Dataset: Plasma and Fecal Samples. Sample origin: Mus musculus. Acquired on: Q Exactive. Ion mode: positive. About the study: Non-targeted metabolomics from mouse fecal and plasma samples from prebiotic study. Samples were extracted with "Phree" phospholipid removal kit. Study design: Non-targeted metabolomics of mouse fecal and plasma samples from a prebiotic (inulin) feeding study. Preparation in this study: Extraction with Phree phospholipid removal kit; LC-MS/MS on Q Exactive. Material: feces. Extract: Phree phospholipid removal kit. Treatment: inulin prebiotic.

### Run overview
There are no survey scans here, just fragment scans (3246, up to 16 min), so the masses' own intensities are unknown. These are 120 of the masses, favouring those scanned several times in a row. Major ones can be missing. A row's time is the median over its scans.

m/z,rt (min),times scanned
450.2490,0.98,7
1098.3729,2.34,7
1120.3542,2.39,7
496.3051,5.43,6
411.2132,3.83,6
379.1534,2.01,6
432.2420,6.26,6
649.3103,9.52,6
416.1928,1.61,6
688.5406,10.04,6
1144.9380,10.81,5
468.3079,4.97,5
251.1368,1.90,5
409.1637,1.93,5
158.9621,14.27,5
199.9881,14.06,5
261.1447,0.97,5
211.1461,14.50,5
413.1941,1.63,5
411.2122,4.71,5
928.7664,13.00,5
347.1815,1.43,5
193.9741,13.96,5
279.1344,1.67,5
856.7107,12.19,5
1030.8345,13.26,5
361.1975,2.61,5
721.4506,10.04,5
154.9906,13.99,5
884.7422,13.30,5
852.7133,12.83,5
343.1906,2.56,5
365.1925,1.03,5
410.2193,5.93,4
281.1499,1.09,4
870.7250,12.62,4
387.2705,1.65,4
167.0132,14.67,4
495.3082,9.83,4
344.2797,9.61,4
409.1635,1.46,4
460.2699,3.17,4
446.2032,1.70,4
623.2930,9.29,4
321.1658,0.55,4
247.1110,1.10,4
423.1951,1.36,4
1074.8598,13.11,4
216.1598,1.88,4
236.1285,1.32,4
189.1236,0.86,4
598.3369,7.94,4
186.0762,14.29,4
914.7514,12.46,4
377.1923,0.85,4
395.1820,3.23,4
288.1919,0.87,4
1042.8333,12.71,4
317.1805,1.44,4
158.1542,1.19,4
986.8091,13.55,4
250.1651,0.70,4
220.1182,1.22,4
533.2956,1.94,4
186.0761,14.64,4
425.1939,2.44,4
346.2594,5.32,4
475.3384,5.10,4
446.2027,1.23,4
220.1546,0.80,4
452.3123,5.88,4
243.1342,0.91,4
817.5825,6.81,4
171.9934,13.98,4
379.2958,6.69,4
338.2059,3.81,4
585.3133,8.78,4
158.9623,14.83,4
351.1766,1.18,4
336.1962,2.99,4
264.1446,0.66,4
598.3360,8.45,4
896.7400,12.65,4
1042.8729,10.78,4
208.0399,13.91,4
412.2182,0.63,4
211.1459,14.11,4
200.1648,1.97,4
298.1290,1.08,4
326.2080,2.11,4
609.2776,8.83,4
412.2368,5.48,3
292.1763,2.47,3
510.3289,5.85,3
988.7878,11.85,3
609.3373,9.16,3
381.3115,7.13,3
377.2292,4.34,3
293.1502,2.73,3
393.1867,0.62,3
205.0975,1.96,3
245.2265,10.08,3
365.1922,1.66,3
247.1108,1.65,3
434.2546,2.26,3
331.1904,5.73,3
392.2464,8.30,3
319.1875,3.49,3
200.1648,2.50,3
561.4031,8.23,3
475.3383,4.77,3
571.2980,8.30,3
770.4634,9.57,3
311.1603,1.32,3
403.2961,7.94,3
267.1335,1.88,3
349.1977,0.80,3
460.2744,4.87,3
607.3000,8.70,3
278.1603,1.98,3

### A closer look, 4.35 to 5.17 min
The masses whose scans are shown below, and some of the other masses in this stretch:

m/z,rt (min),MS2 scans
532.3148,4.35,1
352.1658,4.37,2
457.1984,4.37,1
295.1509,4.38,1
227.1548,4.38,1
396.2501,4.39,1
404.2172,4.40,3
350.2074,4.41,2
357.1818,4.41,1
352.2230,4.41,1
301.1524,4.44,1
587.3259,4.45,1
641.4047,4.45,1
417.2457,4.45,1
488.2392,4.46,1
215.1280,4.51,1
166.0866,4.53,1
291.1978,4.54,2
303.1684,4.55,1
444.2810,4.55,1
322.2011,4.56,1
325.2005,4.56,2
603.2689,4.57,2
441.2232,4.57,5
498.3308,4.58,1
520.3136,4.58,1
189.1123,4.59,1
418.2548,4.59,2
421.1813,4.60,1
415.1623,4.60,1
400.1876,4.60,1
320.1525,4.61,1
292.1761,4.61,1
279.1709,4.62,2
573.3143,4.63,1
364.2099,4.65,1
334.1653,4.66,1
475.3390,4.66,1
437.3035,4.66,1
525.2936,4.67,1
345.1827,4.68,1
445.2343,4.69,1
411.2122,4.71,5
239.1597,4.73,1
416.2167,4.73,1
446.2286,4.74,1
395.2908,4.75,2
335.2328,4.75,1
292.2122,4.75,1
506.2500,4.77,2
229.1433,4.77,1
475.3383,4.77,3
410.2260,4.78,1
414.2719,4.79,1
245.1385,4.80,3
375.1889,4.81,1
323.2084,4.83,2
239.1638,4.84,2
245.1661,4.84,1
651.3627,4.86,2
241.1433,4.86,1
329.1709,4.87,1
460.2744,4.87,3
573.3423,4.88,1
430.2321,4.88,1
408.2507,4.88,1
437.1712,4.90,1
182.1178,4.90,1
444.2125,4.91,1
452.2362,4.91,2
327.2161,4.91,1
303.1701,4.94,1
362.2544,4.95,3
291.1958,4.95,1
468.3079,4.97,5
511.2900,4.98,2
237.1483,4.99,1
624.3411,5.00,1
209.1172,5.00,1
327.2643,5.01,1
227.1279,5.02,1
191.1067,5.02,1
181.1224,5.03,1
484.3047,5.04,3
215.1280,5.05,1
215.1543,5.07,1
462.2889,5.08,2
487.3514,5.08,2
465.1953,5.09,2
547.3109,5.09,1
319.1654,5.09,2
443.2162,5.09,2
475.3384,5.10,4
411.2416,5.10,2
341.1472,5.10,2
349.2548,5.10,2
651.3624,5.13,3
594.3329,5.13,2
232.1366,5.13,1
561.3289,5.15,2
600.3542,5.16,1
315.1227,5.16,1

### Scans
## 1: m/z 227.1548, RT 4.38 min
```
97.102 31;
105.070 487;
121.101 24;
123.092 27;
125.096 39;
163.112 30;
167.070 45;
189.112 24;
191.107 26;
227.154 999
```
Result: Ion C15H19N2+, likely [M+H]+ of C15H18N2; structure open. Estimated probability 0.71.
Peak assignments:
97.102: C7H13+
105.070: C8H9+
121.101: C9H13+
123.092: C7H11N2+
227.154: C15H19N2+ precursor

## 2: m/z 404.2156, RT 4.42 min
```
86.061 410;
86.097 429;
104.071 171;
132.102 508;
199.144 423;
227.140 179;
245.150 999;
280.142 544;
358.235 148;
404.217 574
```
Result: Small ions: 132.102 C6H14NO2+, 104.071 C4H10NO2+, 86.097 C5H12N+, 86.061 C4H8NO+. Commonly read as 86.097 (leucine or isoleucine immonium), though other structures fit. No confident formula. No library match.

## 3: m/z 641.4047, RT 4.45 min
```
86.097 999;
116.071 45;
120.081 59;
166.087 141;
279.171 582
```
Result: Small ions: 120.081 C8H10N+, 86.097 C5H12N+. Commonly read as 86.097 (leucine or isoleucine immonium), though other structures fit. No confident formula. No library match.

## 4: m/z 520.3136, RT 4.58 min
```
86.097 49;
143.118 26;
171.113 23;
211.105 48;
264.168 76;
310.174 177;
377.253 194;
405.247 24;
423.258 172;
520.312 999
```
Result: Ion formula probably C24H43N5NaO6+. Another ion of the same compound would help confirm this. Estimated probability 0.69.
Peak assignments:
86.097: C5H12N+
143.118: C7H15N2O+
171.113: C8H15N2O2+
211.105: C8H16N2NaO3+
377.253: C18H34N4NaO3+
405.247: C19H34N4NaO4+
423.258: C19H36N4NaO5+
520.312: C24H43N5NaO6+ precursor

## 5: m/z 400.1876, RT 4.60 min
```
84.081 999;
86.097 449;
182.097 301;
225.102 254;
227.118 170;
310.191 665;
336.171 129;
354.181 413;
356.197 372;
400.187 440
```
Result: Ion formula probably C21H26N3O5+. Estimated probability 0.78.
Peak assignments:
84.081: C5H10N+
86.097: C5H12N+
182.097: C13H12N+
225.102: C14H13N2O+
227.118: C14H15N2O+
310.191: C19H24N3O+
336.171: C20H22N3O2+
354.181: C20H24N3O3+
356.197: C20H26N3O3+
400.187: C21H26N3O5+ precursor

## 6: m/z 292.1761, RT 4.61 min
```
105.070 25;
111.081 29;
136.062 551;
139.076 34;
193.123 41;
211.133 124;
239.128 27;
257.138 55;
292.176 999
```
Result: Small ions: 136.062 C5H6N5+, 111.081 C7H11O+. Commonly read as 136.062 (protonated adenine), though other structures fit. No confident formula. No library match.

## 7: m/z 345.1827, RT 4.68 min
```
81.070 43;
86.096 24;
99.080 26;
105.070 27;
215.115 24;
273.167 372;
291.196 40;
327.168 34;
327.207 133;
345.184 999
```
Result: Small ions: 105.070 C8H9+, 86.096 C5H12N+, 81.070 C6H9+. No confident formula. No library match.

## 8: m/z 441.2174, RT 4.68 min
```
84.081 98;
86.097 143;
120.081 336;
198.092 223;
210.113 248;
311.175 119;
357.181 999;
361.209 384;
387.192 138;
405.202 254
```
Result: Small ions: 120.081 C8H10N+, 86.097 C5H12N+, 84.081 C5H10N+. Commonly read as 120.081 (phenylalanine immonium), though other structures fit. No confident formula. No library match.

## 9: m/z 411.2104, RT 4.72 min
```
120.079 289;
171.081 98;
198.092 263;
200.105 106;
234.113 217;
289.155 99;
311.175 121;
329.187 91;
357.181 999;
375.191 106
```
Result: Ion C20H31N2O7+, likely [M+H]+ of C20H30N2O7; structure open. This scan alone may not settle the call. Estimated probability 0.74.
Peak assignments:
171.081: C12H11O+
198.092: C13H12NO+
234.113: C13H16NO3+
289.155: C16H21N2O3+
311.175: C19H23N2O2+
329.187: C19H25N2O3+
357.181: C20H25N2O4+
375.191: C20H27N2O5+

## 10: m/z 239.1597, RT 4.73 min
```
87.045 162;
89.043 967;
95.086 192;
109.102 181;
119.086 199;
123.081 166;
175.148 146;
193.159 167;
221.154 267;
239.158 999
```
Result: Small ions: 119.086 C9H11+, 109.102 C8H13+, 95.086 C7H11+. No confident formula. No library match.

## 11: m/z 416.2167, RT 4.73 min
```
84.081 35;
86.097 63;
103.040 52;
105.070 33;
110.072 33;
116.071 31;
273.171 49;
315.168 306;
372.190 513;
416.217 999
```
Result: Ion C20H31N3NaO5+, likely [M+Na]+ of C20H31N3O5; structure open. Estimated probability 0.76.
Peak assignments:
84.081: C5H10N+
86.097: C5H12N+
103.040: C4H7O3+
105.070: C8H9+
110.072: C5H8N3+
116.071: C5H10NO2+
273.171: C14H25O5+
315.168: C16H24N2NaO3+
372.190: C18H27N3NaO4+
416.217: C20H31N3NaO5+ precursor

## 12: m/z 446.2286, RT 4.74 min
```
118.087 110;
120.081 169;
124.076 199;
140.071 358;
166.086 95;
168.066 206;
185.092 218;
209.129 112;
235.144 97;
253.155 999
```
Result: Candidate ion formulas, none certain: C23H32N3O6+, score 0.78. If right, neutral C23H31N3O6, [M+H]+. Under C23H32N3O6+: fragments: 253.155 C13H21N2O3+, 235.144 C13H19N2O2+, 209.129 C11H17N2O2+, 185.092 C8H13N2O3+, 168.066 C8H10NO3+, 166.086 C9H12NO2+, 140.071 C7H10NO2+, 124.076 C7H10NO+, 120.081 C8H10N+, 118.087 C5H12NO2+. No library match.

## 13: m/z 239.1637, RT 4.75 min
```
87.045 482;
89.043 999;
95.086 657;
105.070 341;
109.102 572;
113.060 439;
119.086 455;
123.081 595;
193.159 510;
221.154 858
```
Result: Neutral losses: H2O to 221.154, CH2O2 to 193.159. Small ions: 123.081 C8H11O+, 119.086 C9H11+, 113.060 C6H9O2+, 109.102 C8H13+, 105.070 C8H9+, 95.086 C7H11+, 87.045 C4H7O2+. No confident formula. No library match.

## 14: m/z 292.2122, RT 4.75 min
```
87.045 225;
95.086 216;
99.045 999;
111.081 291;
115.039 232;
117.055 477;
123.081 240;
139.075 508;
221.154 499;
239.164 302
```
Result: Tentatively the lipid FA 14:1;O3 (C14H26O5, [M+NH4]+). Estimated probability 0.70.
Peak assignments:
87.045: C4H7O2+
95.086: C7H11+
99.045: C5H7O2+
111.081: C7H11O+
115.039: C5H7O3+
117.055: C5H9O3+
123.081: C8H11O+
139.075: C8H11O2+
221.154: C14H21O2+
239.164: C14H23O3+

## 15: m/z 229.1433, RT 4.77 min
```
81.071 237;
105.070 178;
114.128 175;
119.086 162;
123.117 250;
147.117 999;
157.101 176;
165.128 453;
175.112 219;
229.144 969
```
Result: Likely the lipid FA 12:2;O2 (C12H20O4, [M+H]+). Estimated probability 0.76.
Peak assignments:
81.071: C6H9+
105.070: C8H9+
119.086: C9H11+
123.117: C9H15+
147.117: C11H15+
157.101: C12H13+
165.128: C11H17O+
175.112: C12H15O+
229.144: C12H21O4+ precursor

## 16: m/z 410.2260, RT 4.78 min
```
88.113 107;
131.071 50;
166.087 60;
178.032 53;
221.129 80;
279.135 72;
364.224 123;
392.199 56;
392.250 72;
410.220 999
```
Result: Small ions: 131.071 C6H11O3+, 88.113 C5H14N+. No confident formula. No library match.

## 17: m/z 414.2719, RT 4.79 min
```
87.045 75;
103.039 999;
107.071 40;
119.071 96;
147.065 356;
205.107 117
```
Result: Ion formula probably C18H40NO9+. Estimated probability 0.61.
Peak assignments:
87.045: C4H7O2+
103.039: C4H7O3+
107.071: C4H11O3+
119.071: C5H11O3+
147.065: C6H11O4+
205.107: C9H17O5+

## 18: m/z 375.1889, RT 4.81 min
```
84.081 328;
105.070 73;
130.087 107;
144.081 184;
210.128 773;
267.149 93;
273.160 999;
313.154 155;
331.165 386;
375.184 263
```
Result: Small ions: 144.081 C10H10N+, 130.087 C6H12NO2+, 105.070 C8H9+, 84.081 C5H10N+. Commonly read as 84.081 (lysine or pipecolate immonium), though other structures fit. No confident formula. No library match.

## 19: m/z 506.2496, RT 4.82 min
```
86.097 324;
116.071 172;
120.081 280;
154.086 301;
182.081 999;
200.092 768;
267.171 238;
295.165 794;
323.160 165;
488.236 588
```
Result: Ion C25H36N3O8+, likely [M+H]+ of C25H35N3O8; structure open. Estimated probability 0.75.
Peak assignments:
86.097: C5H12N+
116.071: C5H10NO2+
120.081: C8H10N+
154.086: C8H12NO2+
182.081: C9H12NO3+
200.092: C9H14NO4+
267.171: C14H23N2O3+
295.165: C15H23N2O4+
323.160: C16H23N2O5+

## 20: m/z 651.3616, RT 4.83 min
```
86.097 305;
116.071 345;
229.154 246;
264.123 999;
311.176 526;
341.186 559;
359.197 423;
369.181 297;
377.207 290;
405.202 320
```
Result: Ion C32H51N4O10+, likely [M+H]+ of C32H50N4O10; structure open. Estimated probability 0.88. Likely class: Carboxylic acids and derivatives.
Peak assignments:
86.097: C5H12N+
116.071: C5H10NO2+
229.154: C11H21N2O3+
264.123: C14H18NO4+
311.176: C19H23N2O2+
341.186: C20H25N2O3+
359.197: C20H27N2O4+
369.181: C21H25N2O4+
377.207: C20H29N2O5+
405.202: C21H29N2O6+

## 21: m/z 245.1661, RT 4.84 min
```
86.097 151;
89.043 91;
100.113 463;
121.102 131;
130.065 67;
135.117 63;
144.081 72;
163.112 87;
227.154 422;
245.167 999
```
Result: Candidate ion formulas, none certain: C15H21N2O+, score 0.73. Under C15H21N2O+: peaks explained: 227.154 C15H19N2+, 163.112 C11H15O+, 144.081 C10H10N+, 135.117 C10H15+, 130.065 C9H8N+, 121.102 C9H13+, 100.113 C6H14N+, 86.097 C5H12N+. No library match.

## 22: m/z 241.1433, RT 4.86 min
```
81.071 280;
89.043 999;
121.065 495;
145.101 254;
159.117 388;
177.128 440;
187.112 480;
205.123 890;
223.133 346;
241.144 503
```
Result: Ion C13H21O4+, likely [M+H]+ of C13H20O4; structure open. Estimated probability 0.79.
Peak assignments:
81.071: C6H9+
121.065: C8H9O+
145.101: C11H13+
159.117: C12H15+
177.128: C12H17O+
187.112: C13H15O+
205.123: C13H17O2+
223.133: C13H19O3+
241.144: C13H21O4+ precursor

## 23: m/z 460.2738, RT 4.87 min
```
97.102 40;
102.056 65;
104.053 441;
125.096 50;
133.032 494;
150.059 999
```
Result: Ion formula probably C23H42NO6S+. This scan alone may not settle the call. Estimated probability 0.74.
Peak assignments:
97.102: C7H13+
102.056: C4H8NO2+
104.053: C4H10NS+
125.096: C8H13O+
133.032: C5H9O2S+
150.059: C5H12NO2S+

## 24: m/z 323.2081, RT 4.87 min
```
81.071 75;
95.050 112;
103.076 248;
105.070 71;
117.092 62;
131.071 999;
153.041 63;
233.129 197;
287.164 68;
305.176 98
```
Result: Ion formula probably C16H27N4O3+. This spectrum alone may not be enough to confirm it. Estimated probability 0.69.
Peak assignments:
81.071: C6H9+
95.050: C6H7O+
103.076: C5H11O2+
105.070: C8H9+
117.092: C6H13O2+
131.071: C6H11O3+
153.041: C5H5N4O2+
233.129: C13H17N2O2+

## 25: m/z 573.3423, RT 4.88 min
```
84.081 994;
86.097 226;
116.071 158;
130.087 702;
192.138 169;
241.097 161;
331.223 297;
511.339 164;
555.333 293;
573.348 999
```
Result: Neutral losses: H2O to 555.333. Small ions: 130.087 C6H12NO2+, 116.071 C5H10NO2+, 86.097 C5H12N+, 84.081 C5H10N+. Commonly read as 86.097 (leucine or isoleucine immonium), 84.081 (lysine or pipecolate immonium), though other structures fit. No confident formula. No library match.

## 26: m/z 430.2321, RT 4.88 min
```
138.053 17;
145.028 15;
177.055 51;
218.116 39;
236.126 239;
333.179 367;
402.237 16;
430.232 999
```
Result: Ion C21H33N3NaO5+, likely [M+Na]+ of C21H33N3O5; structure open. Estimated probability 0.80.
Structure candidates for C21H33N3O5 [M+Na]+, most likely first:
CC(C)CCC(=O)N1CCCC1C(=O)N1CCCC1C(=O)N1CCCC1C(=O)O (in silico) 11%
none of these 89%
Peak assignments:
138.053: C5H9NNaO2+
145.028: C9H5O2+
177.055: C10H9O3+
218.116: C11H17NNaO2+
236.126: C11H19NNaO3+
333.179: C16H26N2NaO4+
402.237: C20H33N3NaO4+
430.232: C21H33N3NaO5+ precursor

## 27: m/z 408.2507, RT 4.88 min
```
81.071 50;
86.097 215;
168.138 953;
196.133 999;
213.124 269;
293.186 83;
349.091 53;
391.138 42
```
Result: Appears at about the same time as scan 26, and together they fit one molecule, C21H33N3O5, as [M+Na]+ there and [M+H]+ here. The ion is then C21H34N3O5+.
Peak assignments:
81.071: C6H9+
86.097: C5H12N+
168.138: C10H18NO+
196.133: C11H18NO2+
213.124: C10H17N2O3+
293.186: C16H25N2O3+

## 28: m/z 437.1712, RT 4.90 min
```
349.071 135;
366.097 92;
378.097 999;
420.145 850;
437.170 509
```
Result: Neutral losses: NH3 to 420.145, C3H9N to 378.097. Candidate ion formulas, none certain: C24H25N2O6+, score 0.86; C16H29N4O8S+, score 0.10. Under C24H25N2O6+: assigned product ions: 420.145 C24H22NO6+, 378.097 C21H16NO6+, 366.097 C20H16NO6+, 349.071 C20H13O6+. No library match.

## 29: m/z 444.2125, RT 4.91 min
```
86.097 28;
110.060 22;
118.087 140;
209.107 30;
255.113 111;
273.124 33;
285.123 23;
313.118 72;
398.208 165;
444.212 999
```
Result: [M+H]+ of C23H29N3O6; a weak lead is CC(C)CC(NC(Cc1cncn1C(Cc1ccccc1)C1=COCO1)C(=O)O)C(=O)O or something close to it. Estimated probability 0.51. Likely class: Carboxylic acids and derivatives.
Peak assignments:
86.097: C5H12N+
110.060: C6H8NO+
118.087: C5H12NO2+
209.107: C14H13N2+
255.113: C15H15N2O2+
273.124: C15H17N2O3+
285.123: C16H17N2O3+
313.118: C17H17N2O4+
398.208: C22H28N3O4+
444.212: C23H30N3O6+ precursor

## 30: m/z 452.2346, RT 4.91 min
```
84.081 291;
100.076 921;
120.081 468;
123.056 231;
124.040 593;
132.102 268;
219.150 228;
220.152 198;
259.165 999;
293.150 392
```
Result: Small ions: 132.102 C6H14NO2+, 124.040 C6H6NO2+, 123.056 C6H7N2O+, 120.081 C8H10N+, 100.076 C5H10NO+, 84.081 C5H10N+. Commonly read as 120.081 (phenylalanine immonium), 84.081 (lysine or pipecolate immonium), though other structures fit. No confident formula. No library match.

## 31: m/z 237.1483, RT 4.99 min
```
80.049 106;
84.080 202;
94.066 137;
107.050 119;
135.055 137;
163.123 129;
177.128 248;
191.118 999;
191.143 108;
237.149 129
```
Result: Neutral losses: CH2O2 to 191.143, C2H4O2 to 177.128. Small ions: 163.123 C10H15N2+, 107.050 C7H7O+, 84.080 C5H10N+. Commonly read as 84.080 (lysine or pipecolate immonium), though other structures fit. No confident formula. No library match.

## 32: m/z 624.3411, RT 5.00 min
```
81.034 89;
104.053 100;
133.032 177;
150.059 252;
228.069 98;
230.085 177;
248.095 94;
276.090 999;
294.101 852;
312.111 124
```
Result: Small ions: 81.034 C5H5O+. No confident formula. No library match.

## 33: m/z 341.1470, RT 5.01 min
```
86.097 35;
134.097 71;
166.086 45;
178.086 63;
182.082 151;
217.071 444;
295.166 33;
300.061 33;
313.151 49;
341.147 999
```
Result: Ion C17H22N2NaO4+, likely [M+Na]+ of C17H22N2O4; structure open. Another ion of the same compound would help confirm this. Estimated probability 0.83.
Peak assignments:
86.097: C5H12N+
134.097: C9H12N+
166.086: C9H12NO2+
178.086: C10H12NO2+
182.082: C9H12NO3+
217.071: C10H12NNaO3+•
313.151: C16H22N2NaO3+
341.147: C17H22N2NaO4+ precursor

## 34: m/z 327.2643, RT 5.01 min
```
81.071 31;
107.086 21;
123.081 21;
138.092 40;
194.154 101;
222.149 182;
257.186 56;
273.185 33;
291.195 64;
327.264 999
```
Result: Ion formula probably C18H35N2O3+. Another ion of the same compound would help confirm this. Estimated probability 0.66.
Peak assignments:
81.071: C6H9+
107.086: C8H11+
123.081: C8H11O+
138.092: C8H12NO+
194.154: C12H20NO+
257.186: C13H25N2O3+
327.264: C18H35N2O3+ precursor

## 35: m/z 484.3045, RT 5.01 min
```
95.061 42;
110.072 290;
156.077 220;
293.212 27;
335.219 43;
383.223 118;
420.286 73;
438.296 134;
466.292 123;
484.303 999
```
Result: Small ions: 156.077 C6H10N3O2+, 95.061 C5H7N2+. No confident formula. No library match. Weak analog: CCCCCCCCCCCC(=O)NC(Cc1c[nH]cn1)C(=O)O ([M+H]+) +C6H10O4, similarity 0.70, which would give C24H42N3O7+.

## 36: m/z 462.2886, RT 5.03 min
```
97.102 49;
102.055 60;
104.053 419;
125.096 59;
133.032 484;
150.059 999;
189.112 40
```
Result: Ion formula probably C23H44NO6S+. Estimated probability 0.72.
Peak assignments:
97.102: C7H13+
102.055: C4H8NO2+
104.053: C4H10NS+
125.096: C8H13O+
133.032: C5H9O2S+
150.059: C5H12NO2S+
189.112: C9H17O4+

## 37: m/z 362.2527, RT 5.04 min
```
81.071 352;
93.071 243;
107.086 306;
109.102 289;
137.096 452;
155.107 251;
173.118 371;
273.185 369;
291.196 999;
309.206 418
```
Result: Candidate ion formulas, none certain: C18H36NO6+, score 0.50. Under C18H36NO6+: fragment formulas: 309.206 C18H29O4+, 291.196 C18H27O3+, 273.185 C18H25O2+, 173.118 C9H17O3+, 155.107 C9H15O2+, 137.096 C9H13O+, 109.102 C8H13+, 107.086 C8H11+, 93.071 C7H9+, 81.071 C6H9+. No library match.

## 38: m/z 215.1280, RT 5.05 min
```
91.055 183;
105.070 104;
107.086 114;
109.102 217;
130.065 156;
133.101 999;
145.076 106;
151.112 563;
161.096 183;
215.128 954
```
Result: Tentatively the lipid FA 11:2;O2 (C11H18O4, [M+H]+). Estimated probability 0.60.
Peak assignments:
91.055: C7H7+
105.070: C8H9+
107.086: C8H11+
109.102: C8H13+
133.101: C10H13+
151.112: C10H15O+
161.096: C11H13O+
215.128: C11H19O4+ precursor

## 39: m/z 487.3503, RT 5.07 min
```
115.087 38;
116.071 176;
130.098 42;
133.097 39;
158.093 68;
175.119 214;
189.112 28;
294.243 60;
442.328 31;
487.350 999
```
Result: Candidate ion formulas, none certain: C24H47N4O6+, score 0.52. If right, neutral C24H46N4O6, [M+H]+. Under C24H47N4O6+: fragments: 442.328 C23H44N3O5+, 294.243 C18H32NO2+, 189.112 C9H17O4+, 175.119 C6H15N4O2+, 158.093 C6H12N3O2+, 133.097 C5H13N2O2+, 130.098 C5H12N3O+, 116.071 C5H10NO2+, 115.087 C5H11N2O+. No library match.

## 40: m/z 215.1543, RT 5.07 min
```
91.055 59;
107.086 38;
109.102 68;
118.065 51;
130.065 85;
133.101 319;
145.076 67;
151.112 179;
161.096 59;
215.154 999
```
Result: Ion formula probably C14H19N2+. Estimated probability 0.82.
Peak assignments:
91.055: C7H7+
107.086: C8H11+
109.102: C8H13+
118.065: C8H8N+
130.065: C9H8N+
133.101: C10H13+
145.076: C9H9N2+
215.154: C14H19N2+ precursor

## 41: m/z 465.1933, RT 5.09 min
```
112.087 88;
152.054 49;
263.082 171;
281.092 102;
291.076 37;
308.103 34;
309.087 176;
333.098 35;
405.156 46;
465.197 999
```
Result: No confident formula. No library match.

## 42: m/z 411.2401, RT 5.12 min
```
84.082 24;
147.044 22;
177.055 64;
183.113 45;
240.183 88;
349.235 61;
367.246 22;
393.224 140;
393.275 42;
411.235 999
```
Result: Small ions: 84.082 C5H10N+. Commonly read as 84.082 (lysine or pipecolate immonium), though other structures fit. No confident formula. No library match.

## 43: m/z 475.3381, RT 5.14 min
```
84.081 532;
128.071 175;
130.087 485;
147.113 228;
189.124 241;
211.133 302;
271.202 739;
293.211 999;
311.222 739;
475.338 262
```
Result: Ion formula probably C24H47N2O7+. Estimated probability 0.59.
Peak assignments:
84.081: C5H10N+
128.071: C6H10NO2+
130.087: C6H12NO2+
147.113: C6H15N2O2+
189.124: C8H17N2O3+
211.133: C12H19O3+
271.202: C14H27N2O3+
311.222: C18H31O4+
475.338: C24H47N2O7+ precursor

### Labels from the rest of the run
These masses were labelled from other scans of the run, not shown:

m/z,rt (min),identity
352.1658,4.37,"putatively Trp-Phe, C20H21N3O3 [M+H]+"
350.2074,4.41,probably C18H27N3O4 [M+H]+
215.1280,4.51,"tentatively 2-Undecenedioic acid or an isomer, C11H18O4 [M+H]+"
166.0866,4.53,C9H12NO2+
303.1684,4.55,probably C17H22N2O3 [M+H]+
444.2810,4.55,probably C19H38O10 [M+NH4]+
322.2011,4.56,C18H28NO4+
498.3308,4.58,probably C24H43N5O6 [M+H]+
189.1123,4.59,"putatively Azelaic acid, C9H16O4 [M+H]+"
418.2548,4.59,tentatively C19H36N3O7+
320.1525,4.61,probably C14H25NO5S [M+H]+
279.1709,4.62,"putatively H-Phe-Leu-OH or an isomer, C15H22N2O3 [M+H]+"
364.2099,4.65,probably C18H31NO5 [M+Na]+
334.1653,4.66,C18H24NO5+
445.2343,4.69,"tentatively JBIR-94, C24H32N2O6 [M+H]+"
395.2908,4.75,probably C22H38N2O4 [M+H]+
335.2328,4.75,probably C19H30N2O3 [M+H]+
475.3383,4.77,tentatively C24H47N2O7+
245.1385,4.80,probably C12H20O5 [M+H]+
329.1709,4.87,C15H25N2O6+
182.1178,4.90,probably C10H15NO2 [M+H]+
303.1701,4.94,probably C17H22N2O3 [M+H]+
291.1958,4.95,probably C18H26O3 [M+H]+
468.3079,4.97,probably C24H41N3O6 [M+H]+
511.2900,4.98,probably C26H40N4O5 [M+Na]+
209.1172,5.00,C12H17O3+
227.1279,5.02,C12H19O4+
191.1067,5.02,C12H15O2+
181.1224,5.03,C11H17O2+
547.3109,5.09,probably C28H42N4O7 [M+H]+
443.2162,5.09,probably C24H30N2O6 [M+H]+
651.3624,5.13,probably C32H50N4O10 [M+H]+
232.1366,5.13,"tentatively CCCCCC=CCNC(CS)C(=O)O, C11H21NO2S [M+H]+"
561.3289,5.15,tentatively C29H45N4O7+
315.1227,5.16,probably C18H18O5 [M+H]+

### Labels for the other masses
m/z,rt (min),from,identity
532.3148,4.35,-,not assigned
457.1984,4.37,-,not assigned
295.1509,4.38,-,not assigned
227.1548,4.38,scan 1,probably C15H18N2 [M+H]+
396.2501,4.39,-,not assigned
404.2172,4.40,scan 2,not assigned
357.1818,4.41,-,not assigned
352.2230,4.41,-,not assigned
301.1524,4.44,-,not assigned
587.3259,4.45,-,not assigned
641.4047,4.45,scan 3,not assigned
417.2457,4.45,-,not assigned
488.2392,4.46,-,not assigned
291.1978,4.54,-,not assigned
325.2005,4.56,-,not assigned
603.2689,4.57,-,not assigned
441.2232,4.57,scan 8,not assigned
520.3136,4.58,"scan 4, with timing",probably [M+Na]+ of the molecule that gives 498.3308 (C24H43N5O6)
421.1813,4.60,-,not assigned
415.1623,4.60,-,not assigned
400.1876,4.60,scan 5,tentatively C21H26N3O5+
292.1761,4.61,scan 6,not assigned
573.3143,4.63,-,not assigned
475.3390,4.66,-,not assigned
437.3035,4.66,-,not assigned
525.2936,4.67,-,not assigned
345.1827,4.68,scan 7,not assigned
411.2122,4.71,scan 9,probably C20H30N2O7 [M+H]+
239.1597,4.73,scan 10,not assigned
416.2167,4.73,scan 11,probably C20H31N3O5 [M+Na]+
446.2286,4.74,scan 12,not assigned
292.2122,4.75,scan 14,"tentatively FA 14:1;O3, C14H26O5 [M+NH4]+"
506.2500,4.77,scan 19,probably C25H35N3O8 [M+H]+
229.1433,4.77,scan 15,"likely FA 12:2;O2, C12H20O4 [M+H]+"
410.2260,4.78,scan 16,not assigned
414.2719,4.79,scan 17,tentatively C18H40NO9+
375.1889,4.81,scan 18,not assigned
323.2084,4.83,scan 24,tentatively C16H27N4O3+
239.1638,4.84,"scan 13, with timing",probably [M+H-2H2O]+ of the molecule that gives 292.2122 (tentatively FA 14:1;O3)
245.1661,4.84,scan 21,not assigned
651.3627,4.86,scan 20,probably C32H50N4O10 [M+H]+
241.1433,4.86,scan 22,probably C13H20O4 [M+H]+
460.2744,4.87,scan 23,tentatively C23H42NO6S+
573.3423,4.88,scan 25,not assigned
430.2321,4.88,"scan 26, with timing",probably [M+Na]+ of the molecule that gives 408.2507 (C21H33N3O5)
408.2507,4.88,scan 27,probably C21H33N3O5 [M+H]+
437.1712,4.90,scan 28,not assigned
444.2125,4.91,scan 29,"tentatively CC(C)CC(NC(Cc1cncn1C(Cc1ccccc1)C1=COCO1)C(=O)O)C(=O)O or an isomer, C23H29N3O6 [M+H]+"
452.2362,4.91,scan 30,not assigned
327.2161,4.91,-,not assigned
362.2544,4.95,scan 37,not assigned
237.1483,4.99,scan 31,not assigned
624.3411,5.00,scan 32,not assigned
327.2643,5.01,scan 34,tentatively C18H35N2O3+
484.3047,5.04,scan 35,not assigned
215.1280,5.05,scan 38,"tentatively FA 11:2;O2, C11H18O4 [M+H]+"
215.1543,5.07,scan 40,tentatively C14H19N2+
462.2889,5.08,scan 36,tentatively C23H44NO6S+
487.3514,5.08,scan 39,not assigned
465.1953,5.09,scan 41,not assigned
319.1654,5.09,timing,probably [M+H]+ of the molecule that gives 341.1472 (C17H22N2O4)
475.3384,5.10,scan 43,tentatively C24H47N2O7+
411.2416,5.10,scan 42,not assigned
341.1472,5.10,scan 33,probably C17H22N2O4 [M+Na]+
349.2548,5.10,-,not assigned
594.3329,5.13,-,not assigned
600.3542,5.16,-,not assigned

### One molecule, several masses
- At 4.58 min, 2 masses probably come from one molecule, C24H43N5O6: 498.3308 [M+H]+ and 520.3136 [M+Na]+.
- At 4.75 min, 2 masses probably come from one molecule, tentatively FA 14:1;O3 (C14H26O5): 292.2122 [M+NH4]+ and 239.1638 [M+H-2H2O]+.
- At 4.88 min, 2 masses probably come from one molecule, C21H33N3O5: 408.2507 [M+H]+ and 430.2321 [M+Na]+.
- At 5.10 min, 2 masses probably come from one molecule, C17H22N2O4: 341.1472 [M+Na]+ and 319.1654 [M+H]+.